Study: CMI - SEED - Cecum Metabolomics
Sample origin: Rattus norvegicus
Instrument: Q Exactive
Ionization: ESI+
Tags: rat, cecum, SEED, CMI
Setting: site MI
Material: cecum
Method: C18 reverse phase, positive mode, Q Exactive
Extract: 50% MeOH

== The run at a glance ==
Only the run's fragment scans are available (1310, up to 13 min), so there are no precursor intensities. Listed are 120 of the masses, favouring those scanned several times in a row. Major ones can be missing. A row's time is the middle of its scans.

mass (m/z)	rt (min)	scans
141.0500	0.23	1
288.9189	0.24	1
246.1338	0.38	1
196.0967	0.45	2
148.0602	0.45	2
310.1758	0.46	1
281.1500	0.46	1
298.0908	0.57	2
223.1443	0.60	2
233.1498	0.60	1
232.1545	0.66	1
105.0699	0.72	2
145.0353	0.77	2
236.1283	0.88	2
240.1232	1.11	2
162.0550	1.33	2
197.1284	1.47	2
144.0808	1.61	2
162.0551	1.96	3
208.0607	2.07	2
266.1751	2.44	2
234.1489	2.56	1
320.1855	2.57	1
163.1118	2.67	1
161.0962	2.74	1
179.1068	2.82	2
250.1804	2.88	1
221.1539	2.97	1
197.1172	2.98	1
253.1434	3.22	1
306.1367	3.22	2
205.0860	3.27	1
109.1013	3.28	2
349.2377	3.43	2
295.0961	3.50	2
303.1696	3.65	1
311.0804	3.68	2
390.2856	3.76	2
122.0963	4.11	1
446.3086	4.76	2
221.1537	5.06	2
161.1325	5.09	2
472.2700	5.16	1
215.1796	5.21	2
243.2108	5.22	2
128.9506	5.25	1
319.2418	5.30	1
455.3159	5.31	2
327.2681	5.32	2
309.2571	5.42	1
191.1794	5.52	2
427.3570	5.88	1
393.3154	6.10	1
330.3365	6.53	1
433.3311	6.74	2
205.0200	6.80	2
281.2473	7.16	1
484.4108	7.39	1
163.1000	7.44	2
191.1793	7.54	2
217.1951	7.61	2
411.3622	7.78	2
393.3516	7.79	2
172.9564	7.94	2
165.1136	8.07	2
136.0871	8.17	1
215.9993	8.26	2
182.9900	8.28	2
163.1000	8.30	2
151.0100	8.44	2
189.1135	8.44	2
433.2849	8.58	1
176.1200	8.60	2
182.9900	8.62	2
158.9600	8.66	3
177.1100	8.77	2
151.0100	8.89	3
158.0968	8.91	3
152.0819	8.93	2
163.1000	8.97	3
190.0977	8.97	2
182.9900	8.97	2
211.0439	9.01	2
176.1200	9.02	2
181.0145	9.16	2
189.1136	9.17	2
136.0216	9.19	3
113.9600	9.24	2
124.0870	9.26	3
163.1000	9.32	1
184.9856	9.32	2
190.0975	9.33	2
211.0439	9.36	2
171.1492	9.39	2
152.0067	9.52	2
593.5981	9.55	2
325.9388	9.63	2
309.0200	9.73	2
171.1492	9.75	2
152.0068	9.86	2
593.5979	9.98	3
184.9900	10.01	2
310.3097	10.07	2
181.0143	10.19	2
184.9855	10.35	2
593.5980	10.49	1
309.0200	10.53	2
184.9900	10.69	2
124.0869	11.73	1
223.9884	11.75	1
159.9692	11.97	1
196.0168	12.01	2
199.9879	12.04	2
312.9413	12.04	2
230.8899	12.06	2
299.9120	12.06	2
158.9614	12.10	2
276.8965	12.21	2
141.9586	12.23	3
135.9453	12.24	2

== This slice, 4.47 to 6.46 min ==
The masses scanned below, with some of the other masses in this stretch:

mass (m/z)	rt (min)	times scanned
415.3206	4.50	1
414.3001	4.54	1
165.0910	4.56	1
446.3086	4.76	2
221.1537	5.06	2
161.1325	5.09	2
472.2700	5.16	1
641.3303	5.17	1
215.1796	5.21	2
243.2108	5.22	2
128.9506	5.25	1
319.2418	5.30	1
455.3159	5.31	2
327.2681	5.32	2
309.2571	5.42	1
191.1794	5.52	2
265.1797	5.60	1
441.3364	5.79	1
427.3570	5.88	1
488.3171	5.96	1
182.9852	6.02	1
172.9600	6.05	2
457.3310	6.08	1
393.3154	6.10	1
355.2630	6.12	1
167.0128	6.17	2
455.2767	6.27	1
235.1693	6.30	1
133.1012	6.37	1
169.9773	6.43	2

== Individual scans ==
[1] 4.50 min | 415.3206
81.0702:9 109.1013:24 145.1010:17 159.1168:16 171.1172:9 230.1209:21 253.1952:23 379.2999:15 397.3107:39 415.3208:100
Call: Ion formula C27H43O3+; adduct and structure open. Confidence 1.00.
Fragment ions:
- 415.3208 precursor
- 397.3107 C27H41O2+
- 379.2999 C27H39O+
- 253.1952 C19H25+
- 171.1172 C13H15+
- 159.1168 C12H15+
- 145.1010 C11H13+
- 109.1013 C8H13+
- 81.0702 C6H9+

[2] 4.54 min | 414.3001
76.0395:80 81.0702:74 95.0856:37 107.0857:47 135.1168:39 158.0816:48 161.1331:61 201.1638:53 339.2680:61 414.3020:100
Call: Putatively Glycoursodeoxycholic acid (C26H43NO5, [M+H-2H2O]+): CC(CCC(=O)NCC(=O)O)C1CCC2C3C(O)CC4CC(O)CCC4(C)C3CCC12C.
Fragment ions:
- 414.3020 precursor
- 339.2680 C24H35O+
- 201.1638 C15H21+
- 161.1331 C12H17+
- 158.0816 C7H12NO3+ from *C(C)CCC(=O)NCC(=O)O
- 135.1168 C10H15+
- 107.0857 C8H11+
- 95.0856 C7H11+
- 81.0702 C6H9+
- 76.0395 C2H6NO2+

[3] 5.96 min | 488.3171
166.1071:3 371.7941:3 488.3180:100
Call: Ion formula C27H47NNaO3S+; adduct and structure open. This ion alone may not settle the call.

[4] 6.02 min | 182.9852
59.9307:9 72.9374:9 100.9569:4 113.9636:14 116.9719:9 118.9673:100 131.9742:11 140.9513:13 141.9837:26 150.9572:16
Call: Reads as inorganic or metal-containing ion. Confidence 0.80.

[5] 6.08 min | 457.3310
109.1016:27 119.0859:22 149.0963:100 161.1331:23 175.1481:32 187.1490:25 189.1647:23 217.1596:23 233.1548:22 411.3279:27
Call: Ion C29H45O4+, likely [M+H]+ of C29H44O4; structure open. Confidence 0.86.
Possible structures for C29H44O4 [M+H]+ (probability):
- 30-Norhederagenin, C=C1CCC2(C(=O)O)CCC3(C)C(=CCC4C5(C)CCC(O)C(C)(CO)C5CCC43C)C2C1: 0.11
- CC(C)=CCCC1=C2C(CC3(C)C2CC(O)C2C4(C)CCC(O)C(C)C4CCC23C)OC1=O: 0.04
- other: 0.85
Fragment ions:
- 217.1596 C15H21O+
- 189.1647 C14H21+
- 187.1490 C14H19+
- 175.1481 C13H19+
- 161.1331 C12H17+
- 149.0963 C10H13O+
- 119.0859 C9H11+
- 109.1016 C8H13+

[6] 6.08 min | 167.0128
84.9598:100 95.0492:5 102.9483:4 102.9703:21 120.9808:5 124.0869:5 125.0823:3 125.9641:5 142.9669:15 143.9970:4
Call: Reads as inorganic or metal-containing ion. Confidence 0.80.

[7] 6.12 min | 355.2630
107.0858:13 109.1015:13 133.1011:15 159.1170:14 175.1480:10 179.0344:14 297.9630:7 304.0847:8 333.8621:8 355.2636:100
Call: Ion formula probably C24H35O2+. Confidence 0.83.
Possible structures for C24H34O2 [M+H]+ (probability):
- C=C1C(C)C23CC1(C)C(C)C(C)C2C12C=CC(C)C(C)(C(=O)O1)C2C3C: 0.11
- CCCc1ccc(C2CCC(C=CC3CCC(C4CO4)CO3)CC2)cc1: 0.05
- CC(C)=CCCC(C)=CCCC(C)=CCC1=CCC(c2ccoc2)OC1: 0.04
- 5beta-Chola-3,8(14),11-trien-24-oic Acid, CC(CCC(=O)O)C1CCC2=C3CCC4C=CCCC4(C)C3C=CC21C: 0.04
- other: 0.76
Fragment ions:
- 355.2636 precursor
- 175.1480 C13H19+
- 159.1170 C12H15+
- 133.1011 C10H13+
- 109.1015 C8H13+
- 107.0858 C8H11+

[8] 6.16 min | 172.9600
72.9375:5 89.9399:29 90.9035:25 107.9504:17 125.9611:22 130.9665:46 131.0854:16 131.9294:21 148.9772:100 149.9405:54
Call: Reads as inorganic or metal-containing ion. Confidence 0.80.

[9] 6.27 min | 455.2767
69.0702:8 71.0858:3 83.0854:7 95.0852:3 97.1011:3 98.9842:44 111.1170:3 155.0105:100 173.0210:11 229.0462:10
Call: A weak lead: LPG O-15:1, C21H43O8P, [M+H]+. Confidence 0.51.
Fragment ions:
- 173.0210 C3H10O6P+
- 155.0105 C3H8O5P+
- 98.9842 H4O4P+
- 83.0854 C6H11+
- 69.0702 C5H9+

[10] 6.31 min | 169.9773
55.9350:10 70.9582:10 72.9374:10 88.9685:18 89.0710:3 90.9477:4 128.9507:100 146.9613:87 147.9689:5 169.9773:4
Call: Reads as inorganic or metal-containing ion. Confidence 0.80.

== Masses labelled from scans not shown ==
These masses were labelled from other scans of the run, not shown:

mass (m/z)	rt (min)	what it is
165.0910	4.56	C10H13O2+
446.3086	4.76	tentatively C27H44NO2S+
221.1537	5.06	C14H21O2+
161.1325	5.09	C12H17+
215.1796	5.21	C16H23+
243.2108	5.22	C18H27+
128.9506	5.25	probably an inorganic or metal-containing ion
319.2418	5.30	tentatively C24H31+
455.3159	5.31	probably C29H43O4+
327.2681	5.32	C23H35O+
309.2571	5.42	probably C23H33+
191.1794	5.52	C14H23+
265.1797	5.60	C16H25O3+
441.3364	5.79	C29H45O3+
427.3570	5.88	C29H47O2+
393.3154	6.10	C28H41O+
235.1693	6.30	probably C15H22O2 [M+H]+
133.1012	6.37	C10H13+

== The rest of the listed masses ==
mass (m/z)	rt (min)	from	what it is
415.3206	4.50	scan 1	C27H43O3+
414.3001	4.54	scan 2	putatively Glycoursodeoxycholic acid, C26H43NO5 [M+H-2H2O]+
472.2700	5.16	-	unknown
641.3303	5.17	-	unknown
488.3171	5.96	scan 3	probably C27H47NNaO3S+
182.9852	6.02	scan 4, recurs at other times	probably an inorganic or metal-containing ion (perhaps background, or a peak's tail)
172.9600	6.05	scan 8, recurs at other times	probably an inorganic or metal-containing ion (perhaps background, or a peak's tail)
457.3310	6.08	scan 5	probably C29H44O4 [M+H]+
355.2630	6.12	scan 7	tentatively C24H35O2+
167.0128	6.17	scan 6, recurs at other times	probably an inorganic or metal-containing ion (perhaps background, or a peak's tail)
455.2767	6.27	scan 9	tentatively LPG O-15:1, C21H43O8P [M+H]+
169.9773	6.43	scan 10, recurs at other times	probably an inorganic or metal-containing ion (perhaps background, or a peak's tail)